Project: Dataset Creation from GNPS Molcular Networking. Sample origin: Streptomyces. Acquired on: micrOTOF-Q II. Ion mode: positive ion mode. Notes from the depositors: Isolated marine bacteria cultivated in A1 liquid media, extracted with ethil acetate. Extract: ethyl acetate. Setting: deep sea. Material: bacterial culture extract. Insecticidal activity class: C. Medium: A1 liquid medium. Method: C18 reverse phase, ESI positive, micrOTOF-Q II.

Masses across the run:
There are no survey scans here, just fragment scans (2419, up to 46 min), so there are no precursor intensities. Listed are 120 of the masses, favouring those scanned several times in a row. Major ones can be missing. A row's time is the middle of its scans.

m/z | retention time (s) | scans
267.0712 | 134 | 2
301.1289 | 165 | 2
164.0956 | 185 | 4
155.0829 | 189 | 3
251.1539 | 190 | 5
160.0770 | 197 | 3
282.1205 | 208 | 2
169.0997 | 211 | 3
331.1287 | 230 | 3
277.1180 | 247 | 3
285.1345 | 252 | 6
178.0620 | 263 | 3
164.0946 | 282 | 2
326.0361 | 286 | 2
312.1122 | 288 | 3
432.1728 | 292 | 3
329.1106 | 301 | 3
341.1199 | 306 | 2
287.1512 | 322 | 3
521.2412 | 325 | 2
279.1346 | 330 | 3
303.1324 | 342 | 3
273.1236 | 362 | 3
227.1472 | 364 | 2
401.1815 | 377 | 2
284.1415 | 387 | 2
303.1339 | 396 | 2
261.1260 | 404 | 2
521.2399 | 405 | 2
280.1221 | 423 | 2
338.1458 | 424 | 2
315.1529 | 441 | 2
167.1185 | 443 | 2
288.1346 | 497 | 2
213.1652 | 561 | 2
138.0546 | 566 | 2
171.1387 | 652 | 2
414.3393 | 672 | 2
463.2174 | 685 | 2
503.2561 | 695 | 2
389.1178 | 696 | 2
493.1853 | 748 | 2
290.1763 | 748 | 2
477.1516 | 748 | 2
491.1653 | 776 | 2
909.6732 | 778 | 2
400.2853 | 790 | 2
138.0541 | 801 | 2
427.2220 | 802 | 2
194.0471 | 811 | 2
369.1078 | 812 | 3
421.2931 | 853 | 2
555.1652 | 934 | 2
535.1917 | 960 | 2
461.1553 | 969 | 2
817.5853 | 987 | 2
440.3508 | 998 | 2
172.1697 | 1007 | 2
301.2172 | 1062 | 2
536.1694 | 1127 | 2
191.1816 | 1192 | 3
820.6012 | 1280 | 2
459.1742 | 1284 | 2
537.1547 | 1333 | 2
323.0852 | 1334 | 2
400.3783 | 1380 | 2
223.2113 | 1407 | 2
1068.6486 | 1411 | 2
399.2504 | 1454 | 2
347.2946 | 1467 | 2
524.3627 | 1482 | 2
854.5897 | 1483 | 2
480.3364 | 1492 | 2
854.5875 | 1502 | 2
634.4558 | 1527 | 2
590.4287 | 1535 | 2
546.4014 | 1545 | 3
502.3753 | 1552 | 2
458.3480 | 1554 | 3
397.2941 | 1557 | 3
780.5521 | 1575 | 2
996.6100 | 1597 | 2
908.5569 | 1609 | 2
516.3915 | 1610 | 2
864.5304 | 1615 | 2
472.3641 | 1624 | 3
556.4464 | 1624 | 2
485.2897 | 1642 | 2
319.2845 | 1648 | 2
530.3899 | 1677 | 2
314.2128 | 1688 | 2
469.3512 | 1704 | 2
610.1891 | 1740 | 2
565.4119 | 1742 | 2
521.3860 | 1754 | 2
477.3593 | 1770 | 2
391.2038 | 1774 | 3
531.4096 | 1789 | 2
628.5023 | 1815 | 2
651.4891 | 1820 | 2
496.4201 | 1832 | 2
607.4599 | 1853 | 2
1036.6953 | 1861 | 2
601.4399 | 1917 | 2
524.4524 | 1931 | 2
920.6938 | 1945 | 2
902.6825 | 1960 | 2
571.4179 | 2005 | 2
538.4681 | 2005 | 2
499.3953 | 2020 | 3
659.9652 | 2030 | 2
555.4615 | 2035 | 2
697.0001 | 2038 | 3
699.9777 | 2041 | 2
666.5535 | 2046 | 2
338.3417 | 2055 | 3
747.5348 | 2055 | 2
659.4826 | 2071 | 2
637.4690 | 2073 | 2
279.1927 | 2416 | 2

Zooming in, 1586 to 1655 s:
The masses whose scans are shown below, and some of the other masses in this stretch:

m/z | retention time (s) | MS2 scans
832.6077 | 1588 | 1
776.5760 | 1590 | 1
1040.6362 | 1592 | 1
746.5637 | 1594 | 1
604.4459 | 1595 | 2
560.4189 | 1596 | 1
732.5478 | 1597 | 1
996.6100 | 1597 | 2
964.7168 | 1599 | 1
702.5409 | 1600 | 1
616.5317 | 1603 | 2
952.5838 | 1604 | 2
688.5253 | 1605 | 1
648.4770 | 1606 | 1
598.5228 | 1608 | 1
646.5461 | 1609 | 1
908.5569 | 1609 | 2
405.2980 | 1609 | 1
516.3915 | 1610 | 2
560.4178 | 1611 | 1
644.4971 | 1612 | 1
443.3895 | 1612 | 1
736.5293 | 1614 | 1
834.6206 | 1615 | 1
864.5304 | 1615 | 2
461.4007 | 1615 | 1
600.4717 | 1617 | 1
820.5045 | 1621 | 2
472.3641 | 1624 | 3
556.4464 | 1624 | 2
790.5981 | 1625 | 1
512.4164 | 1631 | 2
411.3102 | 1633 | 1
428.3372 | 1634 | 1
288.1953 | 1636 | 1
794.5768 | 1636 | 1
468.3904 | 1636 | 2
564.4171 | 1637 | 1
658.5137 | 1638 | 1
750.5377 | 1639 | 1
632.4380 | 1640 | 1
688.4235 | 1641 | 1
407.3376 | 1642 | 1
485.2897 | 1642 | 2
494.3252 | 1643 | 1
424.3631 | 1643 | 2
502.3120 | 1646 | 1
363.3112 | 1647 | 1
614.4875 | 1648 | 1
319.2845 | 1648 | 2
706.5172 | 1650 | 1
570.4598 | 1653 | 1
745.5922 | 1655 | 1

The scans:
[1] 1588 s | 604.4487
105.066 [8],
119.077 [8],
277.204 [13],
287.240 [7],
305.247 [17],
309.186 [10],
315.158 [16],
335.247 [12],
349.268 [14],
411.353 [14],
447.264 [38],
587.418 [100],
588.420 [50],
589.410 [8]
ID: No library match. Formula: undetermined. Mass differences fit NH3 to 587.418.

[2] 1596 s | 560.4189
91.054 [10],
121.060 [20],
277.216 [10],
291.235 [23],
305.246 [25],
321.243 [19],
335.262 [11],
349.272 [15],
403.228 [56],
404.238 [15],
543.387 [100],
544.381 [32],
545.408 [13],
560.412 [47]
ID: Tentative composition C30H58NO8+. A better scan would help confirm this.
Peaks:
91.054 = C7H7+
277.216 = C18H29O2+
305.246 = C20H33O2+
403.228 = C20H35O8+
543.387 = C30H55O8+ loss of NH3
544.381 = C29H54NO8+ loss of CH4
560.412 = C30H58NO8+ precursor

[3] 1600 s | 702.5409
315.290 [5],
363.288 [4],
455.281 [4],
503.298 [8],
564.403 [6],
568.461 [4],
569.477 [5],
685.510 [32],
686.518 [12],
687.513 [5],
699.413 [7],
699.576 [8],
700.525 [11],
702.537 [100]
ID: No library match. Ranked ion formulas (unconfirmed): C39H77NO7P+ 0.19. Mass differences fit NH3 to 685.510.

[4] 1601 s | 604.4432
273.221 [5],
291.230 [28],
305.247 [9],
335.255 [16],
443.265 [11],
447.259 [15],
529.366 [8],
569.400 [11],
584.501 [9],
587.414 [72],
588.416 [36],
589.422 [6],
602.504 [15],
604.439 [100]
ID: Ion C32H62NO9+, likely [M+NH4]+ of C32H58O9; structure open.
Peaks:
273.221 = C19H29O+
291.230 = C19H31O2+
305.247 = C20H33O2+
447.259 = C22H39O9+
529.366 = C29H53O8+ loss of C3H9NO
569.400 = C32H57O8+ loss of H2O + NH3
587.414 = C32H59O9+ loss of NH3
604.439 = C32H62NO9+ precursor

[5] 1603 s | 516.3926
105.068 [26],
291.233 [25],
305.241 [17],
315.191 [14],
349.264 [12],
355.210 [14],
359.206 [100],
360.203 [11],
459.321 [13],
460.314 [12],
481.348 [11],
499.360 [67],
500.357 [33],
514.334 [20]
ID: Tentative composition C28H54NO7+. A better scan would help confirm this.
Peaks:
105.068 = C8H9+
359.206 = C18H31O7+
360.203 = C17H30NO7+
481.348 = C28H49O6+ loss of H2O + NH3
499.360 = C28H51O7+ loss of NH3
500.357 = C27H50NO7+ loss of CH4

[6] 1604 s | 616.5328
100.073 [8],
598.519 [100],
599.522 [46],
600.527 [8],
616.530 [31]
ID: Ion C39H70NO4+, likely [M+H]+ of C39H69NO4; structure open.
Peaks:
598.519 = C39H68NO3+ loss of H2O
616.530 = C39H70NO4+ precursor

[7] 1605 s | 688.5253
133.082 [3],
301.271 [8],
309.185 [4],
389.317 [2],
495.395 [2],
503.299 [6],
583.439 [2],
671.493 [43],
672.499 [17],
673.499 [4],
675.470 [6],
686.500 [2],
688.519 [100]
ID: Ion C34H74NO12+, likely [M+NH4]+ of C34H70O12; structure open.
Structure candidates for C34H70O12 [M+NH4]+, most likely first:
CCCCCCCCCCCCOCCOCCOCCOCCOCCOCCOCCOCCOCCOCCOCCO (0.49)
none of these (0.51)
Peaks:
301.271 = C18H37O3+
309.185 = C21H25O2+
503.299 = C22H47O12+
583.439 = C30H63O10+
671.493 = C34H71O12+ loss of NH3
688.519 = C34H74NO12+ precursor

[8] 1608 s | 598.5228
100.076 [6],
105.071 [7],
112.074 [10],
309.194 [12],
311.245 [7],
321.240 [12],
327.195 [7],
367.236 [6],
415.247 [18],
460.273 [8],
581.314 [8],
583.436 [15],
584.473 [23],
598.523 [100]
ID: Tentative composition C39H68NO3+. Another ion of the same compound would help confirm this.

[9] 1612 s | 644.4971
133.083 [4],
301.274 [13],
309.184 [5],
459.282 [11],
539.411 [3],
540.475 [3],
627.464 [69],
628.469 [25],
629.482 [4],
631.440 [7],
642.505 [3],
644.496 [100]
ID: Ion C32H70NO11+, likely [M+NH4]+ of C32H66O11; structure open.
Structure candidates for C32H66O11 [M+NH4]+, most likely first:
CCCCCCCCCCCCOCCOCCOCCOCCOCCOCCOCCOCCOCCOCCO (0.49)
none of these (0.51)
Peaks:
301.274 = C18H37O3+
309.184 = C21H25O2+
459.282 = C20H43O11+
539.411 = C28H59O9+
627.464 = C32H67O11+ loss of NH3
644.496 = C32H70NO11+ precursor

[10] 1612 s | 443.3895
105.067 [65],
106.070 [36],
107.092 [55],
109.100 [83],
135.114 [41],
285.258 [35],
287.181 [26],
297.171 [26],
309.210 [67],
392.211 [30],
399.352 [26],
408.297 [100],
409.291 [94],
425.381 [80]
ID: Tentative composition C30H51O2+. Some main peaks are unassigned, so the spectrum may be mixed.

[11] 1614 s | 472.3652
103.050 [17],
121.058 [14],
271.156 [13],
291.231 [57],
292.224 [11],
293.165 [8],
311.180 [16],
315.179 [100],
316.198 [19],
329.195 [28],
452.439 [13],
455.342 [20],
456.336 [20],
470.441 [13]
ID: Tentative composition C26H50NO6+. A better scan would help confirm this.

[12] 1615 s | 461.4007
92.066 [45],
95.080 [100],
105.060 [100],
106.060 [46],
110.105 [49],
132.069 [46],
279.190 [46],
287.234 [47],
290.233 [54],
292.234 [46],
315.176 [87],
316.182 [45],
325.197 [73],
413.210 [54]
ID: Tentative composition C30H53O3+. Another ion of the same compound would help confirm this. Some main peaks are unassigned, so the spectrum may be mixed.

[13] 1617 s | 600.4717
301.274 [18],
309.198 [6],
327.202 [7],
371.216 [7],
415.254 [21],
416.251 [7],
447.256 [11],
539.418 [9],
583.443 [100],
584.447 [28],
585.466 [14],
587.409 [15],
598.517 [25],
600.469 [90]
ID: Tentatively Polidocanol, CCCCCCCCCCCCOCCOCCOCCOCCOCCOCCOCCOCCOCCO or a related isomer (C30H62O10, [M+NH4]+). Class: Organooxygen compounds.
Peaks:
301.274 = C18H37O3+
327.202 = C14H31O8+
415.254 = C18H39O10+
416.251 = C17H38NO10+
539.418 = C28H59O9+ loss of C2H7NO
583.443 = C30H63O10+ loss of NH3
600.469 = C30H66NO10+ precursor

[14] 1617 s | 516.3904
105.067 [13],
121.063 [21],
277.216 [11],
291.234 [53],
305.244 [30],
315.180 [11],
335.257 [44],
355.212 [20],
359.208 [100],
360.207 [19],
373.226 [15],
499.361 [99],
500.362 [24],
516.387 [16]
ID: Ion C28H54NO7+, likely [M+NH4]+ of C28H50O7; structure open.
Structure candidates for C28H50O7 [M+NH4]+, most likely first:
CCCCCCCCCCc1ccc(OCCOCCOCCOCCOCCOCCO)cc1 (0.18)
none of these (0.82)
Peaks:
121.063 = C8H9O+
277.216 = C18H29O2+
315.180 = C16H27O6+
359.208 = C18H31O7+
499.361 = C28H51O7+ loss of NH3
516.387 = C28H54NO7+ precursor

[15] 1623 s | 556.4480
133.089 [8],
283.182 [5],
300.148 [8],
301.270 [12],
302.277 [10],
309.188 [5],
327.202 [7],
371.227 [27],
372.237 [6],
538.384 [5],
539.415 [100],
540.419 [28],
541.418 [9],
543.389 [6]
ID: Tentatively Octaethylene glycol monododecyl ether, CCCCCCCCCCCCOCCOCCOCCOCCOCCOCCOCCOCCO or a related isomer (C28H58O9, [M+NH4]+). Class: Organooxygen compounds.
Peaks:
301.270 = C18H37O3+
327.202 = C14H31O8+
371.227 = C16H35O9+
539.415 = C28H59O9+ loss of NH3

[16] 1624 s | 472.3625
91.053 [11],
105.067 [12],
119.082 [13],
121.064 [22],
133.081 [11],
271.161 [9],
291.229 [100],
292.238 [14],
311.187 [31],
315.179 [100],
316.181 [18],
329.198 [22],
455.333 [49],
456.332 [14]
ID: Ion C26H50NO6+, likely [M+NH4]+ of C26H46O6; structure open.
Peaks:
91.053 = C7H7+
121.064 = C8H9O+
315.179 = C16H27O6+
455.333 = C26H47O6+ loss of NH3
456.332 = C25H46NO6+ loss of CH4

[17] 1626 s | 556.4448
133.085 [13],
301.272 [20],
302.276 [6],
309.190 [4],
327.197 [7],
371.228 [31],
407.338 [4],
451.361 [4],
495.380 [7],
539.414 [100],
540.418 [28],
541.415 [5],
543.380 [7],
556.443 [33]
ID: Tentatively Octaethylene glycol monododecyl ether, CCCCCCCCCCCCOCCOCCOCCOCCOCCOCCOCCOCCO or a related isomer (C28H58O9, [M+NH4]+). Class: Organooxygen compounds.
Peaks:
133.085 = C6H13O3+
301.272 = C18H37O3+
327.197 = C14H31O8+
371.228 = C16H35O9+
451.361 = C24H51O7+
539.414 = C28H59O9+ loss of NH3
556.443 = C28H62NO9+ precursor

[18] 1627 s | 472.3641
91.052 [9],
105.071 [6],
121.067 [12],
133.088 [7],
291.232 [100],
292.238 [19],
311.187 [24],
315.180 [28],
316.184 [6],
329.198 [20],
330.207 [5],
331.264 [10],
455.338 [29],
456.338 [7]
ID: Ion C26H50NO6+, likely [M+NH4]+ of C26H46O6; structure open. Some main peaks are unassigned, so the spectrum may be mixed.

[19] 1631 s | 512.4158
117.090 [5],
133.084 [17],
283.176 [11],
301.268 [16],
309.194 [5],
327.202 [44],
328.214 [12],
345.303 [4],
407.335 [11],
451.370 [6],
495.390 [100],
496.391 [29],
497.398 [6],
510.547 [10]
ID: Tentatively Dodecylheptaglycol, CCCCCCCCCCCCOCCOCCOCCOCCOCCOCCOCCO or a related isomer (C26H54O8, [M+NH4]+). Class: Organooxygen compounds.
Peaks:
117.090 = C6H13O2+
133.084 = C6H13O3+
283.176 = C12H27O7+
327.202 = C14H31O8+
407.335 = C22H47O6+
495.390 = C26H55O8+ loss of NH3

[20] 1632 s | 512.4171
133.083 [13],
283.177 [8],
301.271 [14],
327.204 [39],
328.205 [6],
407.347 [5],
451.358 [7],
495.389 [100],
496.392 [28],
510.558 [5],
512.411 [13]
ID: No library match. Ranked ion formulas (unconfirmed): C32H54N3O2+ 0.39. Mass differences fit NH3 to 495.389.

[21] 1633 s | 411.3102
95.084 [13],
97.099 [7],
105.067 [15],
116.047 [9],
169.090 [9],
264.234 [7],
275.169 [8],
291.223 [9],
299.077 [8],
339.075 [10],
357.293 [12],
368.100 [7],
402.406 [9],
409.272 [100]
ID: Tentative composition C24H43O5+. Another ion of the same compound would help confirm this. Some main peaks are unassigned, so the spectrum may be mixed.

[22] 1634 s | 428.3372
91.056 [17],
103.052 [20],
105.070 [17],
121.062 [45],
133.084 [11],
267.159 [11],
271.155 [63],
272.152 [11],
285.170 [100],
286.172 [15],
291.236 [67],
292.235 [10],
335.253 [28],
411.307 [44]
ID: Tentative composition C24H46NO5+.
Peaks:
91.056 = C7H7+
103.052 = C8H7+
105.070 = C8H9+
271.155 = C14H23O5+
285.170 = C15H25O5+
335.253 = C21H35O3+
411.307 = C24H43O5+ loss of NH3

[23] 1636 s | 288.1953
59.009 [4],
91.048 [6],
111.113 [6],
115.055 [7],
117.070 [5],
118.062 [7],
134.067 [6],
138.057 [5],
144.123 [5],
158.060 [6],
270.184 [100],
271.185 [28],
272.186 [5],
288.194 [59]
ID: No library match. Ranked ion formulas (unconfirmed): C18H26NO2+ 0.87. If right, neutral C18H25NO2, [M+H]+. Assuming C18H26NO2+: assigned product ions: 270.184 C18H24NO+, 158.060 C10H8NO+, 117.070 C9H9+, 115.055 C9H7+. Mass differences fit H2O to 270.184.

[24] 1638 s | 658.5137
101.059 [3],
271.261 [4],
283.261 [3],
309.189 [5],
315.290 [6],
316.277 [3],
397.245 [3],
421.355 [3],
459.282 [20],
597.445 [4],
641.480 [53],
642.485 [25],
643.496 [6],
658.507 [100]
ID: Tentative composition C33H72NO11+. Class: Organooxygen compounds. A better scan would help confirm this.
Structure candidates for C33H68O11 [M+NH4]+, most likely first:
C13-Alcohol-10-ethoxylate, CCCCCCCCCCCCCOCCOCCOCCOCCOCCOCCOCCOCCOCCOCCO (0.25)
CC(C)CCCCCCCCCCOCCOCCOCCOCCOCCOCCOCCOCCOCCOCCO (0.03)
none of these (0.72)
Peaks:
101.059 = C5H9O2+
271.261 = C17H35O2+
283.261 = C18H35O2+
309.189 = C14H29O7+
315.290 = C19H39O3+
421.355 = C23H49O6+
459.282 = C20H43O11+
641.480 = C33H69O11+ loss of NH3
658.507 = C33H72NO11+ precursor

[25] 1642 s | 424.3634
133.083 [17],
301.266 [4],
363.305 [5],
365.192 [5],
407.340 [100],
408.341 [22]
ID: Likely Laureth-5, CCCCCCCCCCCCOCCOCCOCCOCCOCCO or a close isomer (C22H46O6, [M+NH4]+). Class: Organooxygen compounds. A better scan would help confirm this.
Peaks:
363.305 = C20H43O5+ loss of C2H7NO
407.340 = C22H47O6+ loss of NH3

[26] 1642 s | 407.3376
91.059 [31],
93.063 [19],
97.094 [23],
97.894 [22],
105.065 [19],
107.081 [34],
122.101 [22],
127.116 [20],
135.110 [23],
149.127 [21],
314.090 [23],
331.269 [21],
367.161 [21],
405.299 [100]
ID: Comes out with scan 25, and the two masses fit one molecule, C22H46O6, as [M+NH4]+ there and [M+H]+ here. So this ion is probably C22H47O6+.

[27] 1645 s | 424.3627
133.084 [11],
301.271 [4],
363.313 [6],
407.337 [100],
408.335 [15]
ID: Tentatively Laureth-5, CCCCCCCCCCCCOCCOCCOCCOCCOCCO or a related isomer (C22H46O6, [M+NH4]+). Class: Organooxygen compounds.
Peaks:
407.337 = C22H47O6+ loss of NH3
408.335 = C21H46NO6+ loss of CH4

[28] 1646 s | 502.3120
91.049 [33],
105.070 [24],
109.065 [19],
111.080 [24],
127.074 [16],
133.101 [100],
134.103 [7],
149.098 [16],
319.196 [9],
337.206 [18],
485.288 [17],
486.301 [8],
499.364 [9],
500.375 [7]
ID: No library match. Ranked ion formulas (unconfirmed): C24H44N3O8+ 0.62. Assuming C24H44N3O8+: assigned product ions: 485.288 C24H41N2O8+, 133.101 C10H13+, 127.074 C7H11O2+, 111.080 C7H11O+, 109.065 C7H9O+, 105.070 C8H9+, 91.049 C2H7N2O2+.

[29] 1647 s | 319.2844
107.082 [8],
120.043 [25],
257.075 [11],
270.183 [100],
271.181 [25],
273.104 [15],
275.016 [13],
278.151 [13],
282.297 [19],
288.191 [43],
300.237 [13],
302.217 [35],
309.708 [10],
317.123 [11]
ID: Tentative composition C18H39O4+. A better scan would help confirm this. Some main peaks are unassigned, so the spectrum may be mixed.

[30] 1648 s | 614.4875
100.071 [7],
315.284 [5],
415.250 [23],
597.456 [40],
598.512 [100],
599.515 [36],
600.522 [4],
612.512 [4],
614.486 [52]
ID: The ion is C31H68NO10+. A better scan would help confirm this. Some main peaks are unassigned, so the spectrum may be mixed.

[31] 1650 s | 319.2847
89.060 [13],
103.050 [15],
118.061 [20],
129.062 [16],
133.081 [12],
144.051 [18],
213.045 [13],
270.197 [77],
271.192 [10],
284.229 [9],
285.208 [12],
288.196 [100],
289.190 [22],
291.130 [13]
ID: Tentative composition C18H39O4+. A better scan would help confirm this. Some main peaks are unassigned, so the spectrum may be mixed.

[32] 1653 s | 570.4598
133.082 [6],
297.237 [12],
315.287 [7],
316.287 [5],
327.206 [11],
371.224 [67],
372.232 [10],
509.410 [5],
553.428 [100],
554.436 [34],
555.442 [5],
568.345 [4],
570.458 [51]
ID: Ion C29H64NO9+, likely [M+NH4]+ of C29H60O9; structure open. Class: Organooxygen compounds.
Structure candidates for C29H60O9 [M+NH4]+, most likely first:
CCCCCCCCCCCCCOCCOCCOCCOCCOCCOCCOCCOCCO (0.24)
none of these (0.76)
Peaks:
371.224 = C16H35O9+
553.428 = C29H61O9+ loss of NH3
570.458 = C29H64NO9+ precursor

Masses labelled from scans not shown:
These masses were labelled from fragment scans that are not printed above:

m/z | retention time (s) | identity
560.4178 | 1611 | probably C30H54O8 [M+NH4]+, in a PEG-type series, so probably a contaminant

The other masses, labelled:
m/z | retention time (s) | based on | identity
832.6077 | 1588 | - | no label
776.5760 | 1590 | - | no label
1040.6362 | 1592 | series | probably a PEG-type polymer or detergent, one of a series with steps of C2H4O
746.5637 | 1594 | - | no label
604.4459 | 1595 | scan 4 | probably C32H58O9 [M+NH4]+, in a PEG-type series, so probably a contaminant
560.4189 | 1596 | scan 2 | tentatively C30H58NO8+
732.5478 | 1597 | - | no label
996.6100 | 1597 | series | probably a PEG-type polymer or detergent, one of a series with steps of C2H4O
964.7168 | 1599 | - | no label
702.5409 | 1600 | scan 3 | no label
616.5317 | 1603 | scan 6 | probably C39H69NO4 [M+H]+
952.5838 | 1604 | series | probably a PEG-type polymer or detergent, one of a series with steps of C2H4O
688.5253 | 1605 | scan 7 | probably C34H70O12 [M+NH4]+, in a PEG-type series, so probably a contaminant
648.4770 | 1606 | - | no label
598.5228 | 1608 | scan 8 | tentatively C39H68NO3+
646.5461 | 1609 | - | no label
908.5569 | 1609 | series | probably a PEG-type polymer or detergent, one of a series with steps of C2H4O
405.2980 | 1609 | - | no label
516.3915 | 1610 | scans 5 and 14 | probably C28H50O7 [M+NH4]+, in a PEG-type series, so probably a contaminant
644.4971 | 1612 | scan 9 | probably C32H66O11 [M+NH4]+, in a PEG-type series, so probably a contaminant
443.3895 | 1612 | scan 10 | tentatively C30H51O2+ (the spectrum may be mixed)
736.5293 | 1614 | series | probably a PEG-type polymer or detergent, one of a series with steps of C2H4O
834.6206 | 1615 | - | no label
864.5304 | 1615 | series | probably a PEG-type polymer or detergent, one of a series with steps of C2H4O
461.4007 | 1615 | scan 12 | tentatively C30H53O3+ (the spectrum may be mixed)
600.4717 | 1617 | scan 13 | tentatively Polidocanol or an isomer, C30H62O10 [M+NH4]+, usually a lab contaminant
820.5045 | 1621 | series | probably a PEG-type polymer or detergent, one of a series with steps of C2H4O
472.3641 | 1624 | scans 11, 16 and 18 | probably C26H46O6 [M+NH4]+, in a PEG-type series, so probably a contaminant
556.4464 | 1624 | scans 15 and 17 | tentatively Octaethylene glycol monododecyl ether or an isomer, C28H58O9 [M+NH4]+, usually a lab contaminant
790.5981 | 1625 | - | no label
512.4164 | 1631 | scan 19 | tentatively Dodecylheptaglycol or an isomer, C26H54O8 [M+NH4]+, usually a lab contaminant
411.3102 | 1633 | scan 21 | tentatively C24H43O5+ (the spectrum may be mixed)
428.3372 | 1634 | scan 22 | tentatively C24H46NO5+, in a PEG-type series, so probably a contaminant
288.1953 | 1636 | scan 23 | no label
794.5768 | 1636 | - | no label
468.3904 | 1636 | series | probably a PEG-type polymer or detergent, one of a series with steps of C2H4O
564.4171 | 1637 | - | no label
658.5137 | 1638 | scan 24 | tentatively C33H72NO11+
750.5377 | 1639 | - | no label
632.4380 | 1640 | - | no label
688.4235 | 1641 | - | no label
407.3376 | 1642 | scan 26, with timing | probably [M+H]+ of the molecule that gives 424.3631 (likely Laureth-5 or an isomer), usually a lab contaminant
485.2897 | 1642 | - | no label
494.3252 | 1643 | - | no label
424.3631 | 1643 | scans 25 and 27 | likely Laureth-5 or an isomer, C22H46O6 [M+NH4]+, usually a lab contaminant
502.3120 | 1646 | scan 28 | no label
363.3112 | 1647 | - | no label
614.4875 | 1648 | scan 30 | probably C31H68NO10+ (the spectrum may be mixed)
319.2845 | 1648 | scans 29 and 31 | tentatively C18H39O4+ (the spectrum may be mixed)
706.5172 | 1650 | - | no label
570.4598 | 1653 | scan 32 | probably C29H60O9 [M+NH4]+
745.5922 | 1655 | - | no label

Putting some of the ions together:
- At 1643 s, 2 masses probably come from one molecule, likely Laureth-5 or an isomer (C22H46O6), usually a lab contaminant: 424.3631 [M+NH4]+ and 407.3376 [M+H]+.